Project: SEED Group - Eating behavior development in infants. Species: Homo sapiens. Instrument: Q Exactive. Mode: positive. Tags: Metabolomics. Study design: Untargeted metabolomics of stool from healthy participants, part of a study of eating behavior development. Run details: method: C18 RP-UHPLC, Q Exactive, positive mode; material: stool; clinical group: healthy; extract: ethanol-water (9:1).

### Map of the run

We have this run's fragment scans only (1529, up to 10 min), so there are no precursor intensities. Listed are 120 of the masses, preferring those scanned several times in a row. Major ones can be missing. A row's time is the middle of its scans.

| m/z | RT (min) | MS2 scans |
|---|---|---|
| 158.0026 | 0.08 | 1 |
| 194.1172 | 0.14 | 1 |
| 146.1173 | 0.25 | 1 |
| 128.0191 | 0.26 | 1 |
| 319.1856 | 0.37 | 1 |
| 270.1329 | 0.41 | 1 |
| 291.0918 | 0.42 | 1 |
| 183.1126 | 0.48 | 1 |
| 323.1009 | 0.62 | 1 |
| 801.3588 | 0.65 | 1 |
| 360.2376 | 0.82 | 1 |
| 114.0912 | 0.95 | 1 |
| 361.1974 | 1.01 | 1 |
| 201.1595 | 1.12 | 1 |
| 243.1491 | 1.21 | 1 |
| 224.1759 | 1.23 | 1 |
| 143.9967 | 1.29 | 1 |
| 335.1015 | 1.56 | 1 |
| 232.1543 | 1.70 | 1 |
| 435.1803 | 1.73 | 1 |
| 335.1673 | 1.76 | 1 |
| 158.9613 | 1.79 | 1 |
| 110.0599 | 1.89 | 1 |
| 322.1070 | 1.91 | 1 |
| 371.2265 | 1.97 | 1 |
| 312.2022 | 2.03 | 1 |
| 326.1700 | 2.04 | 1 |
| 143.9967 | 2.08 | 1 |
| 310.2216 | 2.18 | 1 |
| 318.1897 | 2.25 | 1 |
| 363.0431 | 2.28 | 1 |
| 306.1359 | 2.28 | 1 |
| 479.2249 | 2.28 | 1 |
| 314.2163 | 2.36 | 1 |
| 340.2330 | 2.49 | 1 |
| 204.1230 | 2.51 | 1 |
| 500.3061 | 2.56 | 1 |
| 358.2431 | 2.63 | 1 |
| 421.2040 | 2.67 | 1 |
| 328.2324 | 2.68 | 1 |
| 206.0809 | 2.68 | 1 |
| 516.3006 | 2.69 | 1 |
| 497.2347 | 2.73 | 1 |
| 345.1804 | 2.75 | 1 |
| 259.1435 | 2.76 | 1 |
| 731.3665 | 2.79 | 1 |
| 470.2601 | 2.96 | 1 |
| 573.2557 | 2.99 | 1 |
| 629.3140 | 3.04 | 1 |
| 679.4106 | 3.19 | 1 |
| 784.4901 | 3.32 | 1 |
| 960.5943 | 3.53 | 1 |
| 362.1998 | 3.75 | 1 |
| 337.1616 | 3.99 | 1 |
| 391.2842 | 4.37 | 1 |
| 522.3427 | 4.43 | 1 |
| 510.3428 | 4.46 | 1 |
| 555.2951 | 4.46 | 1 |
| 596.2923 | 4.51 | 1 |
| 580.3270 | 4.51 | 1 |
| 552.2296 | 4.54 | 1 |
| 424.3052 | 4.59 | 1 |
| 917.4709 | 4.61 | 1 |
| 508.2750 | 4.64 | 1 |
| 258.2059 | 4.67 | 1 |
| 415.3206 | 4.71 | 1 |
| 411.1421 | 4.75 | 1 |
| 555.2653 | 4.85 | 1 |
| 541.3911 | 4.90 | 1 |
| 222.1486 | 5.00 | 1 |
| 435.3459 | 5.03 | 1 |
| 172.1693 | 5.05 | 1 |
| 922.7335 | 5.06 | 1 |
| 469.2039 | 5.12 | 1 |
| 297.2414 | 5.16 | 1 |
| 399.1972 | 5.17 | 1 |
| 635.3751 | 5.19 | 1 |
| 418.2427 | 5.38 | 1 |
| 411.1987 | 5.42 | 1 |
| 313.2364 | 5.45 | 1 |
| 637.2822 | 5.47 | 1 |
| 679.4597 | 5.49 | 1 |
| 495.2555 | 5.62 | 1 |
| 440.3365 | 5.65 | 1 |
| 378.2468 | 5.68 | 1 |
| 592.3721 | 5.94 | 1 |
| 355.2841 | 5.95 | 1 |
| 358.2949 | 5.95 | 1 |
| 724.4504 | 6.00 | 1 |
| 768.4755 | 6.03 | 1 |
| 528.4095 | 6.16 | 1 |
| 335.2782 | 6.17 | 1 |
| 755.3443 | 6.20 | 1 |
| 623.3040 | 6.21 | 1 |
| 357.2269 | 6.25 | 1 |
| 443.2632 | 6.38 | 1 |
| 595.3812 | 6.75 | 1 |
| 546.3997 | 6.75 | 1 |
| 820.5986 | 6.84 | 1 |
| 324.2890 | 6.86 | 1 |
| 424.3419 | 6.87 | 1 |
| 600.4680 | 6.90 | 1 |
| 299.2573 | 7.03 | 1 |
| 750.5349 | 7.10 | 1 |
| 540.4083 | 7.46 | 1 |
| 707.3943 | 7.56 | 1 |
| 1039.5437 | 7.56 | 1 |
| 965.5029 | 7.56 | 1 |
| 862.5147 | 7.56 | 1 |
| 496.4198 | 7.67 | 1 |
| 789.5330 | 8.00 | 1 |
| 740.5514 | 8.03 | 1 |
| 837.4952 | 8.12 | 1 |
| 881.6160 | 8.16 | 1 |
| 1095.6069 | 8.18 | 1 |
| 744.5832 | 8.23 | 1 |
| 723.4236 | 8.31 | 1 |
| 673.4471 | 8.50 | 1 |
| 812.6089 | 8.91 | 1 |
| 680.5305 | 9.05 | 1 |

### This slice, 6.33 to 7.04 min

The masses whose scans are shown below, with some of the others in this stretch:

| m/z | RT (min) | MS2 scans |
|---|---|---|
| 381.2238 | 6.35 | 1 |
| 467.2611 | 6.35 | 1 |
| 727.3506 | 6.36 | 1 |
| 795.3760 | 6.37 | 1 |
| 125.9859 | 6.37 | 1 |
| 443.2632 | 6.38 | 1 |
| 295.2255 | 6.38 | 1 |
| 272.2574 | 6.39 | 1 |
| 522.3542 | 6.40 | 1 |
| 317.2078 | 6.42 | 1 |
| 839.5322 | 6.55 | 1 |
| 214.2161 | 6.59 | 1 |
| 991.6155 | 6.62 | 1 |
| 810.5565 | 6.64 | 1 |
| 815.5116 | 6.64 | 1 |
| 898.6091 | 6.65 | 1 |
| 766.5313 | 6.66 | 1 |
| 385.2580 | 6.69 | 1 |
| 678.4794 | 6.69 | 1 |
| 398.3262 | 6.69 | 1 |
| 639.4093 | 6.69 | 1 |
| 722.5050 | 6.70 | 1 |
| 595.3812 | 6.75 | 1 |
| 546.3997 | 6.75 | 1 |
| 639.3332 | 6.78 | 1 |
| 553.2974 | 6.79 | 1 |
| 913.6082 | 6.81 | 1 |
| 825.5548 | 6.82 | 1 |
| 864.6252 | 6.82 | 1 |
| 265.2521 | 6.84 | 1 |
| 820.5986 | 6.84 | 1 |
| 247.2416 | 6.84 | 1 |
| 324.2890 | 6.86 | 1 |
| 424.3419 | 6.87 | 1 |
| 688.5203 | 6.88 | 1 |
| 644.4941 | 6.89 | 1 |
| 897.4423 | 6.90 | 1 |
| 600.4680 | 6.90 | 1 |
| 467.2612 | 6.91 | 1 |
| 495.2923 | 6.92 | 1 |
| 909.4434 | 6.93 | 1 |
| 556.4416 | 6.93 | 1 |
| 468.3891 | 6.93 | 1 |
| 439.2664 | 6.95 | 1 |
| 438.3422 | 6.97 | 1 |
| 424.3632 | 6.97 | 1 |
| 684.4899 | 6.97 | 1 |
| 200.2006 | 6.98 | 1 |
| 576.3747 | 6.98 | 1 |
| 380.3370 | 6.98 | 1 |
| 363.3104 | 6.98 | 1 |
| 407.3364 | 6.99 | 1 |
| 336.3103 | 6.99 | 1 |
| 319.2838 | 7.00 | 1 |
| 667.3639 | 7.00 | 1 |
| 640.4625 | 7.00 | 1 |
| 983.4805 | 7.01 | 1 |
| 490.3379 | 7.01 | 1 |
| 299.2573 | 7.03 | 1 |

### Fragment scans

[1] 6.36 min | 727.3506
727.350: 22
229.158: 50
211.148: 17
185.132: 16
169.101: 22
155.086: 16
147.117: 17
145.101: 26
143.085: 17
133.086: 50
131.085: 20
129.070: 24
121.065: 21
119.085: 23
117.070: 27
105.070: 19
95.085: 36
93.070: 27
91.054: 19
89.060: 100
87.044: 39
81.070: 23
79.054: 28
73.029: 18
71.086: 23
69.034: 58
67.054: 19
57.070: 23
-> Low-mass fragments fit 169.101 C13H13+, 155.086 C12H11+, 147.117 C11H15+, 145.101 C11H13+, 143.085 C11H11+, 131.085 C10H11+, 129.070 C10H9+, 121.065 C8H9O+, 119.085 C9H11+, 117.070 C9H9+, 105.070 C8H9+, 95.085 C7H11+, 93.070 C7H9+, 91.054 C7H7+, 89.060 C4H9O2+, 87.044 C4H7O2+, 81.070 C6H9+, 79.054 C6H7+, 73.029 C3H5O2+, 71.086 C5H11+, 69.034 C4H5O+, 67.054 C5H7+, 57.070 C4H9+. Often a marker: 91.054 (benzyl or tropylium), 89.060 (polyethylene glycol unit); isomers are possible. Candidate ion formulas, none certain: C36H55O15+ 0.36; C31H55N2O17+ 0.10.

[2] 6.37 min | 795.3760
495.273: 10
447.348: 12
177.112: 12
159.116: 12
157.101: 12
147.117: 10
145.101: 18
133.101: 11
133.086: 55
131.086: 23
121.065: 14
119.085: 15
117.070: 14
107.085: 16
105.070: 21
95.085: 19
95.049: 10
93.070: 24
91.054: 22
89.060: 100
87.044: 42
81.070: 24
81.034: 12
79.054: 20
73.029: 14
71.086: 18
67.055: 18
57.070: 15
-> Low-mass fragments fit 159.116 C12H15+, 157.101 C12H13+, 147.117 C11H15+, 145.101 C11H13+, 131.086 C10H11+, 121.065 C8H9O+, 119.085 C9H11+, 117.070 C9H9+, 107.085 C8H11+, 105.070 C8H9+, 95.085 C7H11+, 95.049 C6H7O+, 93.070 C7H9+, 91.054 C7H7+, 89.060 C4H9O2+, 87.044 C4H7O2+, 81.070 C6H9+, 81.034 C5H5O+, 79.054 C6H7+, 73.029 C3H5O2+, 71.086 C5H11+, 67.055 C5H7+, 57.070 C4H9+. Often a marker: 91.054 (benzyl or tropylium), 89.060 (polyethylene glycol unit); isomers are possible.

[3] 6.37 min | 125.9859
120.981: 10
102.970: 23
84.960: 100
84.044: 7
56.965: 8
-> Likely calcium adduct ion: CaC3H4NO2+. Confidence 0.65.

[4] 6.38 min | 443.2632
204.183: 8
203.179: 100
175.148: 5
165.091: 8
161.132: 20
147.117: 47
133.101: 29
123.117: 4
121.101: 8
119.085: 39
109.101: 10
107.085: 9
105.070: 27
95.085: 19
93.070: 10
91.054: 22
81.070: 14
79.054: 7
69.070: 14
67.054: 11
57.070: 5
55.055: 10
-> Ion C23H39O8+, likely [M+H]+ of C23H38O8; structure open. Confidence 0.78.
Ranked candidates for C23H38O8 [M+H]+: Cochliobolin E, CC(=O)OCC1C2C(COC3OC(CO)C(O)C(O)C3O)=C(C)C1(C)CCC2C(C)C (0.20) | something else (0.80)
Peak assignments: m/z 55.055 C4H7+ | m/z 57.070 C4H9+ | m/z 67.054 C5H7+ | m/z 69.070 C5H9+ | m/z 79.054 C6H7+ | m/z 81.070 C6H9+ | m/z 91.054 C7H7+ | m/z 93.070 C7H9+ | m/z 95.085 C7H11+ | m/z 105.070 C8H9+ | m/z 107.085 C8H11+ | m/z 109.101 C8H13+ | m/z 119.085 C9H11+ | m/z 121.101 C9H13+ | m/z 123.117 C9H15+ | m/z 147.117 C11H15+ | m/z 161.132 C12H17+ | m/z 165.091 C10H13O2+ | m/z 175.148 C13H19+ | m/z 203.179 C15H23+

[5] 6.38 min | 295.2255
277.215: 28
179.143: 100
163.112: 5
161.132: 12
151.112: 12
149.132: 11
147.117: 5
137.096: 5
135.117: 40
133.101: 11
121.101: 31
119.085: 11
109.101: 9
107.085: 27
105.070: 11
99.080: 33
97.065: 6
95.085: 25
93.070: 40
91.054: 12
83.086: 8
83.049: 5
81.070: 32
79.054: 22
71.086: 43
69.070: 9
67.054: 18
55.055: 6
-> C18H30O3, seen as [M+H]+: FA 18:3;O. Only the carbons, unsaturation and extra oxygens of the chain are known. Class: fatty acid.
Peak assignments: m/z 55.055 C4H7+ | m/z 67.054 C5H7+ | m/z 69.070 C5H9+ | m/z 71.086 C5H11+ | m/z 79.054 C6H7+ | m/z 81.070 C6H9+ | m/z 83.049 C5H7O+ | m/z 83.086 C6H11+ | m/z 91.054 C7H7+ | m/z 93.070 C7H9+ | m/z 95.085 C7H11+ | m/z 97.065 C6H9O+ | m/z 99.080 C6H11O+ | m/z 105.070 C8H9+ | m/z 107.085 C8H11+ | m/z 109.101 C8H13+ | m/z 119.085 C9H11+ | m/z 121.101 C9H13+ | m/z 135.117 C10H15+ | m/z 137.096 C9H13O+ | m/z 147.117 C11H15+ | m/z 149.132 C11H17+ | m/z 151.112 C10H15O+ | m/z 161.132 C12H17+ | m/z 163.112 C11H15O+ | m/z 179.143 C12H19O+ | m/z 277.215 C18H29O2+ (H2O lost)

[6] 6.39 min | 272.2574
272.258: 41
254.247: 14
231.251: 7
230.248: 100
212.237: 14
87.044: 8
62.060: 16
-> [M+H]+ of C16H33NO2; a weak lead is N-dodecyl-N-(2-hydroxyethyl)acetamide, CCCCCCCCCCCCN(CCO)C(C)=O or something close to it. Confidence 0.68. Class: Carboxylic acids and derivatives.
Peak assignments: m/z 62.060 C2H8NO+ | m/z 87.044 C4H7O2+ | m/z 212.237 C14H30N+ (C2H4O2 lost) | m/z 230.248 C14H32NO+ (C2H2O lost) | m/z 254.247 C16H32NO+ (H2O lost) | m/z 272.258 C16H34NO2+ (precursor)

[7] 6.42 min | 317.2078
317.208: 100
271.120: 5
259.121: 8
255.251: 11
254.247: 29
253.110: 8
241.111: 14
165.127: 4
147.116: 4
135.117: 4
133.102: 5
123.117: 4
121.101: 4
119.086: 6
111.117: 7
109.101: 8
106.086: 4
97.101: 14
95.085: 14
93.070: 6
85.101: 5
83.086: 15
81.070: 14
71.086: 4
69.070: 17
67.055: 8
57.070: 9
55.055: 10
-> Appears at about the same time as scan 5, and the two masses fit one molecule, C18H30O3, as [M+H]+ there and [M+Na]+ here. So this ion is probably C18H30NaO3+.
Peak assignments: m/z 55.055 C4H7+ | m/z 57.070 C4H9+ | m/z 67.055 C5H7+ | m/z 69.070 C5H9+ | m/z 71.086 C5H11+ | m/z 81.070 C6H9+ | m/z 83.086 C6H11+ | m/z 85.101 C6H13+ | m/z 93.070 C7H9+ | m/z 95.085 C7H11+ | m/z 97.101 C7H13+ | m/z 109.101 C8H13+ | m/z 111.117 C8H15+ | m/z 119.086 C9H11+ | m/z 121.101 C9H13+ | m/z 123.117 C9H15+ | m/z 135.117 C10H15+ | m/z 147.116 C11H15+ | m/z 165.127 C11H17O+ | m/z 317.208 C18H30NaO3+ (precursor)

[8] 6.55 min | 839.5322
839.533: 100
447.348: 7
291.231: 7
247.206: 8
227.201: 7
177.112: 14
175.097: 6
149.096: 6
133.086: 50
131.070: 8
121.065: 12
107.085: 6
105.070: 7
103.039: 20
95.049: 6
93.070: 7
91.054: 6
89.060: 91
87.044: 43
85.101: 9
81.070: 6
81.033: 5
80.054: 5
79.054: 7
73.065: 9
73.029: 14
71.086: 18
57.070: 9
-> Ion C40H80NaO16+, likely [M+Na]+ of C40H80O16; structure open. Confidence 0.70.
Ranked candidates for C40H80O16 [M+Na]+: CCCCCCCCCCCC(=O)OCCOCCOCCOCCOCCOCCOCCOCCOCCOCCOCCOCCOCCOCCO (0.49) | something else (0.51)
Peak assignments: m/z 57.070 C4H9+ | m/z 71.086 C5H11+ | m/z 73.029 C3H5O2+ | m/z 73.065 C4H9O+ | m/z 79.054 C6H7+ | m/z 81.033 C5H5O+ | m/z 81.070 C6H9+ | m/z 85.101 C6H13+ | m/z 87.044 C4H7O2+ | m/z 89.060 C4H9O2+ | m/z 91.054 C7H7+ | m/z 93.070 C7H9+ | m/z 95.049 C6H7O+ | m/z 103.039 C4H7O3+ | m/z 105.070 C8H9+ | m/z 107.085 C8H11+ | m/z 121.065 C8H9O+ | m/z 131.070 C6H11O3+ | m/z 149.096 C10H13O+ | m/z 175.097 C8H15O4+ | m/z 177.112 C8H17O4+ | m/z 227.201 C14H27O2+ | m/z 247.206 C17H27O+ | m/z 291.231 C19H31O2+ | m/z 447.348 C28H47O4+ | m/z 839.533 C40H80NaO16+ (precursor)

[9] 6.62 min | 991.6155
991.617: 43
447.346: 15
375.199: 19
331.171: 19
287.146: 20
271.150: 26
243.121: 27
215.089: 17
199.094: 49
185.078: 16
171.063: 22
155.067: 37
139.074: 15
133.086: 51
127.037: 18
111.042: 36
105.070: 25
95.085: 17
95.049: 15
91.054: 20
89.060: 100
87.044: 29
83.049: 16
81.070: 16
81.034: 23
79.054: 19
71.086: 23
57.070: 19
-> [M+Na]+ of C49H92O18; a weak lead is CCCCCCCCCc1ccc(OCCOCCOCCOCCOCCOCCOCCOCCOCCOCCOCCOCCOCCOCCOCCOCCOCCO)cc1 or something close to it. Another ion of the same compound would help confirm this. Confidence 0.52.
Peak assignments: m/z 57.070 C4H9+ | m/z 71.086 C5H11+ | m/z 79.054 C6H7+ | m/z 81.034 C5H5O+ | m/z 81.070 C6H9+ | m/z 83.049 C5H7O+ | m/z 87.044 C4H7O2+ | m/z 89.060 C4H9O2+ | m/z 91.054 C7H7+ | m/z 95.049 C6H7O+ | m/z 95.085 C7H11+ | m/z 105.070 C8H9+ | m/z 111.042 C4H8NaO2+ | m/z 127.037 C4H8NaO3+ | m/z 139.074 C6H12NaO2+ | m/z 155.067 C6H12NaO3+ | m/z 171.063 C6H12NaO4+ | m/z 185.078 C7H14NaO4+ | m/z 199.094 C8H16NaO4+ | m/z 215.089 C8H16NaO5+ | m/z 243.121 C10H20NaO5+ | m/z 271.150 C12H24NaO5+ | m/z 287.146 C12H24NaO6+ | m/z 331.171 C14H28NaO7+ | m/z 375.199 C16H32NaO8+ | m/z 991.617 C49H92NaO18+ (precursor)

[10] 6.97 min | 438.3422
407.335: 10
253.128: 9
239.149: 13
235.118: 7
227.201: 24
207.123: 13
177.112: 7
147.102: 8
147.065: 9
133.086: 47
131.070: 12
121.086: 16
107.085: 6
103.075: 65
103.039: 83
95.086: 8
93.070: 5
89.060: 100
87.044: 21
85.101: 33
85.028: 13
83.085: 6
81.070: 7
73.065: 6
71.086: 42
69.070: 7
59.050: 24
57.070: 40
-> Ion C22H48NO7+, likely [M+NH4]+ of C22H44O7; structure open. Confidence 0.88.
Peak assignments: m/z 57.070 C4H9+ | m/z 59.050 C3H7O+ | m/z 69.070 C5H9+ | m/z 71.086 C5H11+ | m/z 73.065 C4H9O+ | m/z 81.070 C6H9+ | m/z 83.085 C6H11+ | m/z 85.028 C4H5O2+ | m/z 85.101 C6H13+ | m/z 87.044 C4H7O2+ | m/z 89.060 C4H9O2+ | m/z 93.070 C7H9+ | m/z 95.086 C7H11+ | m/z 103.039 C4H7O3+ | m/z 103.075 C5H11O2+ | m/z 107.085 C8H11+ | m/z 121.086 C5H13O3+ | m/z 131.070 C6H11O3+ | m/z 147.065 C6H11O4+ | m/z 147.102 C7H15O3+ | m/z 177.112 C8H17O4+ | m/z 207.123 C9H19O5+ | m/z 227.201 C14H27O2+ | m/z 235.118 C10H19O6+ | m/z 239.149 C10H23O6+ | m/z 253.128 C10H21O7+

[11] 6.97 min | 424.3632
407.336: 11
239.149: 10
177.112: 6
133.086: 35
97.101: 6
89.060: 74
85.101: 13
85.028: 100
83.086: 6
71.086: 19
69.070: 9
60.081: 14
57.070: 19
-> [M+NH4]+ of C22H46O6; a weak lead is Laureth-5, CCCCCCCCCCCCOCCOCCOCCOCCOCCO or something close to it. Confidence 0.68. Class: Organooxygen compounds.
Peak assignments: m/z 57.070 C4H9+ | m/z 69.070 C5H9+ | m/z 71.086 C5H11+ | m/z 83.086 C6H11+ | m/z 85.028 C4H5O2+ | m/z 85.101 C6H13+ | m/z 97.101 C7H13+ | m/z 239.149 C10H23O6+ | m/z 407.336 C22H47O6+ (NH3 lost)

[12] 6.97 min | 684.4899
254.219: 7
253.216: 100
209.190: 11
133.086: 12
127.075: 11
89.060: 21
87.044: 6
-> Low-mass fragments fit 127.075 C7H11O2+, 89.060 C4H9O2+, 87.044 C4H7O2+. Often a marker: 89.060 (polyethylene glycol unit); isomers are possible.

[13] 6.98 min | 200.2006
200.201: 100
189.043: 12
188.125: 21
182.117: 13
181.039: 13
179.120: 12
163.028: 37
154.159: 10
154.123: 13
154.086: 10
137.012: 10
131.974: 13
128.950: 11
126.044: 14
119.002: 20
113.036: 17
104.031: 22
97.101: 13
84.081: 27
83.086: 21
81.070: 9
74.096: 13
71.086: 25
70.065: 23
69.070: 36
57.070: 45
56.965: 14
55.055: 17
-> Ion C12H26NO+, likely [M+H]+ of C12H25NO; structure open.

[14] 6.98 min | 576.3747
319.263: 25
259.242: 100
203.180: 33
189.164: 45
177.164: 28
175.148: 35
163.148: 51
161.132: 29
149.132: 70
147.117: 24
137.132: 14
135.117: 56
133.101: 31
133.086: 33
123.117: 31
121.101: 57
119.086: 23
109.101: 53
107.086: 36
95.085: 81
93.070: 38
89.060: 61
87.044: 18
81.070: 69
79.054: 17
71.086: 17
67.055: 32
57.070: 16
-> Ion C29H54NO10+, likely [M+NH4]+ of C29H50O10; structure open. Confidence 0.77.
Peak assignments: m/z 57.070 C4H9+ | m/z 67.055 C5H7+ | m/z 71.086 C5H11+ | m/z 79.054 C6H7+ | m/z 81.070 C6H9+ | m/z 87.044 C4H7O2+ | m/z 89.060 C4H9O2+ | m/z 93.070 C7H9+ | m/z 95.085 C7H11+ | m/z 107.086 C8H11+ | m/z 109.101 C8H13+ | m/z 119.086 C9H11+ | m/z 121.101 C9H13+ | m/z 123.117 C9H15+ | m/z 135.117 C10H15+ | m/z 137.132 C10H17+ | m/z 147.117 C11H15+ | m/z 149.132 C11H17+ | m/z 161.132 C12H17+ | m/z 163.148 C12H19+ | m/z 175.148 C13H19+ | m/z 177.164 C13H21+ | m/z 189.164 C14H21+ | m/z 203.180 C15H23+ | m/z 259.242 C19H31+ | m/z 319.263 C21H35O2+

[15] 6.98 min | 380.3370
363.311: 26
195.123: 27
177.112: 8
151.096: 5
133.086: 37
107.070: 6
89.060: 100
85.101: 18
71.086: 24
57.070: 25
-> [M+NH4]+ of C20H42O5; probably 3,6,9,12-Tetraoxatetracosan-1-ol, CCCCCCCCCCCCOCCOCCOCCOCCO or a near isomer. Confidence 0.80. Class: Organooxygen compounds.
Peak assignments: m/z 57.070 C4H9+ | m/z 71.086 C5H11+ | m/z 85.101 C6H13+ | m/z 107.070 C4H11O3+ | m/z 151.096 C6H15O4+ | m/z 195.123 C8H19O5+ | m/z 363.311 C20H43O5+ (NH3 lost)

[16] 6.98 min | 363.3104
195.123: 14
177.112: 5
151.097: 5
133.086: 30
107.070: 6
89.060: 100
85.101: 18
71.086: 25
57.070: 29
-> Comes out with scan 15, and together they fit one molecule, C20H42O5, as [M+NH4]+ there and [M+H]+ here. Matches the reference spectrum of 3,6,9,12-Tetraoxatetracosan-1-ol. Formula C20H42O5, ion [M+H]+, structure CCCCCCCCCCCCOCCOCCOCCOCCO. Chain, branch and double-bond positions are not determined.
Peak assignments: m/z 57.070 C4H9+ | m/z 71.086 C5H11+ | m/z 85.101 C6H13+ | m/z 107.070 C4H11O3+ | m/z 151.097 C6H15O4+ | m/z 195.123 C8H19O5+

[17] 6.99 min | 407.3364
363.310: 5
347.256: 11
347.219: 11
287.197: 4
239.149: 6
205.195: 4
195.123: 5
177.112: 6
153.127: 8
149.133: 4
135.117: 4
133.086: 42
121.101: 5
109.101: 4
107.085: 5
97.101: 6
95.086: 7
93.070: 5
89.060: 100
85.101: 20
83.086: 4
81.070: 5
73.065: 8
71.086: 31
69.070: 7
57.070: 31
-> Appears at about the same time as scan 11, and the two masses fit one molecule, C22H46O6, as [M+NH4]+ there and [M+H]+ here. [M+H]+ of C22H46O6. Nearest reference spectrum Laureth-5, CCCCCCCCCCCCOCCOCCOCCOCCOCCO; the fit is partial, so an isomer is as likely. Chain isomers are possible.
Peak assignments: m/z 57.070 C4H9+ | m/z 69.070 C5H9+ | m/z 71.086 C5H11+ | m/z 73.065 C4H9O+ | m/z 83.086 C6H11+ | m/z 85.101 C6H13+ | m/z 97.101 C7H13+ | m/z 195.123 C8H19O5+ | m/z 239.149 C10H23O6+

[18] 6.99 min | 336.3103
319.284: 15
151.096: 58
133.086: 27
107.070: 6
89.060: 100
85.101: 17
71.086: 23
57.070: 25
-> [M+NH4]+ of C18H38O4; probably Triethylene Glycol Monododecyl Ether, CCCCCCCCCCCCOCCOCCOCCO or a near isomer. Confidence 0.71. Class: Organooxygen compounds.
Peak assignments: m/z 57.070 C4H9+ | m/z 71.086 C5H11+ | m/z 85.101 C6H13+ | m/z 107.070 C4H11O3+ | m/z 151.096 C6H15O4+ | m/z 319.284 C18H39O4+ (NH3 lost)

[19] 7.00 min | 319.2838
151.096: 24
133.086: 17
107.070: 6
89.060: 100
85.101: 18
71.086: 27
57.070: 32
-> Comes out with scan 18, and together they fit one molecule, C18H38O4, as [M+NH4]+ there and [M+H]+ here. Level 2: Triethylene Glycol Monododecyl Ether | C18H38O4 | [M+H]+ | CCCCCCCCCCCCOCCOCCOCCO The spectrum does not place double bonds or branches.
Peak assignments: m/z 57.070 C4H9+ | m/z 71.086 C5H11+ | m/z 85.101 C6H13+ | m/z 107.070 C4H11O3+ | m/z 151.096 C6H15O4+

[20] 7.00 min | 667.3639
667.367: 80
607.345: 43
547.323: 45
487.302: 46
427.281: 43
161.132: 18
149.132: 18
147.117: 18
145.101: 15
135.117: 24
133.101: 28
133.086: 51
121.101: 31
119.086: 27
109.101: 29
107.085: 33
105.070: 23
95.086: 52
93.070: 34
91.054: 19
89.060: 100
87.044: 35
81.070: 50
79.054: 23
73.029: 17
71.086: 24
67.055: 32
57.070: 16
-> Neutral losses: C2H4O2 to 607.345, C6H12O6 to 487.302. Low-mass fragments fit 161.132 C12H17+, 149.132 C11H17+, 147.117 C11H15+, 145.101 C11H13+, 135.117 C10H15+, 121.101 C9H13+, 119.086 C9H11+, 109.101 C8H13+, 107.085 C8H11+, 105.070 C8H9+, 95.086 C7H11+, 93.070 C7H9+, 91.054 C7H7+, 89.060 C4H9O2+, 87.044 C4H7O2+, 81.070 C6H9+, 79.054 C6H7+, 73.029 C3H5O2+, 71.086 C5H11+, 67.055 C5H7+, 57.070 C4H9+. Often a marker: 91.054 (benzyl or tropylium), 89.060 (polyethylene glycol unit); isomers are possible. Candidate ion formulas, none certain: C30H55N2O14+ 0.18.

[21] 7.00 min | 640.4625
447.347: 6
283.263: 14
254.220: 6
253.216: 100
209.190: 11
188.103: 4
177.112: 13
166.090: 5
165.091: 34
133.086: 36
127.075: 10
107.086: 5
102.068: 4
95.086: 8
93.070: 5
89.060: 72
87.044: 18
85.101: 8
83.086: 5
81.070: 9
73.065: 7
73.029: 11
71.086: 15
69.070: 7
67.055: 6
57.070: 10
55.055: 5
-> Best ion formula, uncertain: C32H66NO11+. Another ion of the same compound would help confirm this. Confidence 0.86.
Peak assignments: m/z 55.055 C4H7+ | m/z 57.070 C4H9+ | m/z 67.055 C5H7+ | m/z 69.070 C5H9+ | m/z 71.086 C5H11+ | m/z 73.029 C3H5O2+ | m/z 73.065 C4H9O+ | m/z 81.070 C6H9+ | m/z 83.086 C6H11+ | m/z 85.101 C6H13+ | m/z 87.044 C4H7O2+ | m/z 89.060 C4H9O2+ | m/z 93.070 C7H9+ | m/z 95.086 C7H11+ | m/z 107.086 C8H11+ | m/z 127.075 C7H11O2+ | m/z 165.091 C10H13O2+ | m/z 177.112 C8H17O4+ | m/z 209.190 C14H25O+ | m/z 253.216 C16H29O2+ | m/z 283.263 C18H35O2+

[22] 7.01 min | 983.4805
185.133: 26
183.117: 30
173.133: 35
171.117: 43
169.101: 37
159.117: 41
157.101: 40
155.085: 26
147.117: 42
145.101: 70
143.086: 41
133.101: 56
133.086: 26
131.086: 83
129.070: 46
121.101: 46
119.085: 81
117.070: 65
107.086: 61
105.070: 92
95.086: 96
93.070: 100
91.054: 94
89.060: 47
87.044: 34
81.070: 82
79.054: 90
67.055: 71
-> Low-mass fragments fit 173.133 C13H17+, 171.117 C13H15+, 169.101 C13H13+, 159.117 C12H15+, 157.101 C12H13+, 155.085 C12H11+, 147.117 C11H15+, 145.101 C11H13+, 143.086 C11H11+, 131.086 C10H11+, 129.070 C10H9+, 121.101 C9H13+, 119.085 C9H11+, 117.070 C9H9+, 107.086 C8H11+, 105.070 C8H9+, 95.086 C7H11+, 93.070 C7H9+, 91.054 C7H7+, 89.060 C4H9O2+, 87.044 C4H7O2+, 81.070 C6H9+, 79.054 C6H7+, 67.055 C5H7+. Often a marker: 91.054 (benzyl or tropylium), 89.060 (polyethylene glycol unit); isomers are possible.

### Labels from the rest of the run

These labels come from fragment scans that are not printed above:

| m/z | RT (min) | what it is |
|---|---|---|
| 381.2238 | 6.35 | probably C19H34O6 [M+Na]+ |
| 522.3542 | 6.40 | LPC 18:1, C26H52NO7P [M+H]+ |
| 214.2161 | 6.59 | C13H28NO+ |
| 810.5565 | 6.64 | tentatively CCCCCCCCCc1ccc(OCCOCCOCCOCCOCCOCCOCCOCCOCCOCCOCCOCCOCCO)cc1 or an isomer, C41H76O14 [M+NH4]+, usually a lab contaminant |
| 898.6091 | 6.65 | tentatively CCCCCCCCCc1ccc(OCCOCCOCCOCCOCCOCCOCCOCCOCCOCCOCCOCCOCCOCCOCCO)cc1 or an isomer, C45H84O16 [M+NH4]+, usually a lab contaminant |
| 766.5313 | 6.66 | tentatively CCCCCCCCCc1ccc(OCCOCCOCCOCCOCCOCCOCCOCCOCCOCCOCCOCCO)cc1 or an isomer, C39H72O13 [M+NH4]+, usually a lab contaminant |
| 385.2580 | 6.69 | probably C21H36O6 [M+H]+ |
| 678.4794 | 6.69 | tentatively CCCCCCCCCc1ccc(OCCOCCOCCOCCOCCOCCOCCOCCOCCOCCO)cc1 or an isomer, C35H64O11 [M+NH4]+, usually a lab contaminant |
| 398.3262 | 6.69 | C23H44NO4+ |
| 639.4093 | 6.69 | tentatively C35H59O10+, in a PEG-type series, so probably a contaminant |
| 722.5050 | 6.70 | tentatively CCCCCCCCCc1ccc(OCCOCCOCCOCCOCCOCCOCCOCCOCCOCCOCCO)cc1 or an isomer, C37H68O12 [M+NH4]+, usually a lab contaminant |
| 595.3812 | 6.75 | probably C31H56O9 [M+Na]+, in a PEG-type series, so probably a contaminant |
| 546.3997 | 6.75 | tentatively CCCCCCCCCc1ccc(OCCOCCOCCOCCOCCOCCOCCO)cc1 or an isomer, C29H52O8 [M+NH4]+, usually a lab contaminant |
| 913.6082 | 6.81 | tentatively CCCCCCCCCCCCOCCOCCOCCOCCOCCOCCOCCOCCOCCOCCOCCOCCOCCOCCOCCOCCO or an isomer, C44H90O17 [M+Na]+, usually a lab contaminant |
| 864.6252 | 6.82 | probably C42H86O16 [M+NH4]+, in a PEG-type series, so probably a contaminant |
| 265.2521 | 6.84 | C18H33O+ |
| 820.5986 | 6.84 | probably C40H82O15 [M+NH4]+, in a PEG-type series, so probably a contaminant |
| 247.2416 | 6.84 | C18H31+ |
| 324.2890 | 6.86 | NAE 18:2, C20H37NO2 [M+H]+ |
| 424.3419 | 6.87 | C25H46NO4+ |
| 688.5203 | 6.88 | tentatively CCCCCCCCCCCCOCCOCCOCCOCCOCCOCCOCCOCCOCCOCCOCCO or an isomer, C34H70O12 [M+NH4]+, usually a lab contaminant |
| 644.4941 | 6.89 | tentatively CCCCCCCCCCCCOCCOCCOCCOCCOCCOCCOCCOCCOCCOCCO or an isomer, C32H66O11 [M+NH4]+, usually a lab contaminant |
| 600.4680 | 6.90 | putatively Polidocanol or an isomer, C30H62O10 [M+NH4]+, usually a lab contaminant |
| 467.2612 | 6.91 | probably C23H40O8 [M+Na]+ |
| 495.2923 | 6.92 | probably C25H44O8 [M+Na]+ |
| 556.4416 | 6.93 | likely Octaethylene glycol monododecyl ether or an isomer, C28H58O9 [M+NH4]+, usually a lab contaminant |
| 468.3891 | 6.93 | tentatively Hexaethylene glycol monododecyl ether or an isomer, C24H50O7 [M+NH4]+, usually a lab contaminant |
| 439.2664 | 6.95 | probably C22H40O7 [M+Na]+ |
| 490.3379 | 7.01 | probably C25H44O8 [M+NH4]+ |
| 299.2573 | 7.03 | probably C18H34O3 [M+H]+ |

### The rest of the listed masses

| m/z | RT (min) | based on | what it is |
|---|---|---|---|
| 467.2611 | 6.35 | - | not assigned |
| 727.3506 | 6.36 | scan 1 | not assigned |
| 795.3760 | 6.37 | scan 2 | not assigned |
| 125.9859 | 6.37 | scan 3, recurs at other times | probably a calcium adduct ion (perhaps background, or a peak's tail) |
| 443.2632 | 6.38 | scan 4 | probably C23H38O8 [M+H]+ |
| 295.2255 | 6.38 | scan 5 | putatively FA 18:3;O, C18H30O3 [M+H]+ |
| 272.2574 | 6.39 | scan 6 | tentatively N-dodecyl-N-(2-hydroxyethyl)acetamide or an isomer, C16H33NO2 [M+H]+, usually a lab contaminant |
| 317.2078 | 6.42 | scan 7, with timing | probably [M+Na]+ of the molecule that gives 295.2255 (putatively FA 18:3;O) |
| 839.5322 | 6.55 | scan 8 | probably C40H80O16 [M+Na]+ |
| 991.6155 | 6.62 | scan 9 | tentatively CCCCCCCCCc1ccc(OCCOCCOCCOCCOCCOCCOCCOCCOCCOCCOCCOCCOCCOCCOCCOCCOCCO)cc1 or an isomer, C49H92O18 [M+Na]+, usually a lab contaminant |
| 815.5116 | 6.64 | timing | probably [M+Na]+ of the molecule that gives 810.5565 (C41H76O14), usually a lab contaminant |
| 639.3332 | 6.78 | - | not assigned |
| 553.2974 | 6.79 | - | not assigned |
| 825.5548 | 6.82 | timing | probably [M+Na]+ of the molecule that gives 820.5986 (C40H82O15), in a PEG-type series, so probably a contaminant |
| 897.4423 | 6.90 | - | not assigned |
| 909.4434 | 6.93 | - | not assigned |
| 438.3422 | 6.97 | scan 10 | probably C22H44O7 [M+NH4]+ |
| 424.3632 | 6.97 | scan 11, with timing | probably [M+NH4]+ of the molecule that gives 407.3364 (tentatively Laureth-5 or an isomer), usually a lab contaminant |
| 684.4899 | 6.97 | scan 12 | not assigned |
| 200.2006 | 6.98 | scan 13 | probably C12H25NO [M+H]+ |
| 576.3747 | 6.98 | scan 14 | probably C29H50O10 [M+NH4]+ |
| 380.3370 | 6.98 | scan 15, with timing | probably [M+NH4]+ of the molecule that gives 363.3104 (putatively 3,6,9,12-Tetraoxatetracosan-1-ol or an isomer), usually a lab contaminant |
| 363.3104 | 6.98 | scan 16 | putatively 3,6,9,12-Tetraoxatetracosan-1-ol or an isomer, C20H42O5 [M+H]+, usually a lab contaminant |
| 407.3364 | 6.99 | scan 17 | tentatively Laureth-5 or an isomer, C22H46O6 [M+H]+, usually a lab contaminant |
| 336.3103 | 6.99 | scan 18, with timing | probably [M+NH4]+ of the molecule that gives 319.2838 (putatively Triethylene Glycol Monododecyl Ether or an isomer), usually a lab contaminant |
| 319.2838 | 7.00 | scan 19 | putatively Triethylene Glycol Monododecyl Ether or an isomer, C18H38O4 [M+H]+, usually a lab contaminant |
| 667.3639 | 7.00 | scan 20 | not assigned |
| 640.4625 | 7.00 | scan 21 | tentatively C32H66NO11+ |
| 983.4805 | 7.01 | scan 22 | not assigned |

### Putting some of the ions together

- At 6.38 min, 2 masses probably come from one molecule, putatively FA 18:3;O (C18H30O3): 295.2255 [M+H]+ and 317.2078 [M+Na]+.
- At 6.64 min, 2 masses probably come from one molecule, tentatively CCCCCCCCCc1ccc(OCCOCCOCCOCCOCCOCCOCCOCCOCCOCCOCCOCCOCCO)cc1 or an isomer (C41H76O14), usually a lab contaminant: 810.5565 [M+NH4]+ and 815.5116 [M+Na]+.
- At 6.84 min, 2 masses probably come from one molecule, C40H82O15, in a PEG-type series, so probably a contaminant: 820.5986 [M+NH4]+ and 825.5548 [M+Na]+.
- At 6.98 min, 2 masses probably come from one molecule, putatively 3,6,9,12-Tetraoxatetracosan-1-ol or an isomer (C20H42O5), usually a lab contaminant: 363.3104 [M+H]+ and 380.3370 [M+NH4]+.
- At 6.99 min, 2 masses probably come from one molecule, tentatively Laureth-5 or an isomer (C22H46O6), usually a lab contaminant: 407.3364 [M+H]+ and 424.3632 [M+NH4]+.
- At 7.00 min, 2 masses probably come from one molecule, putatively Triethylene Glycol Monododecyl Ether or an isomer (C18H38O4), usually a lab contaminant: 319.2838 [M+H]+ and 336.3103 [M+NH4]+.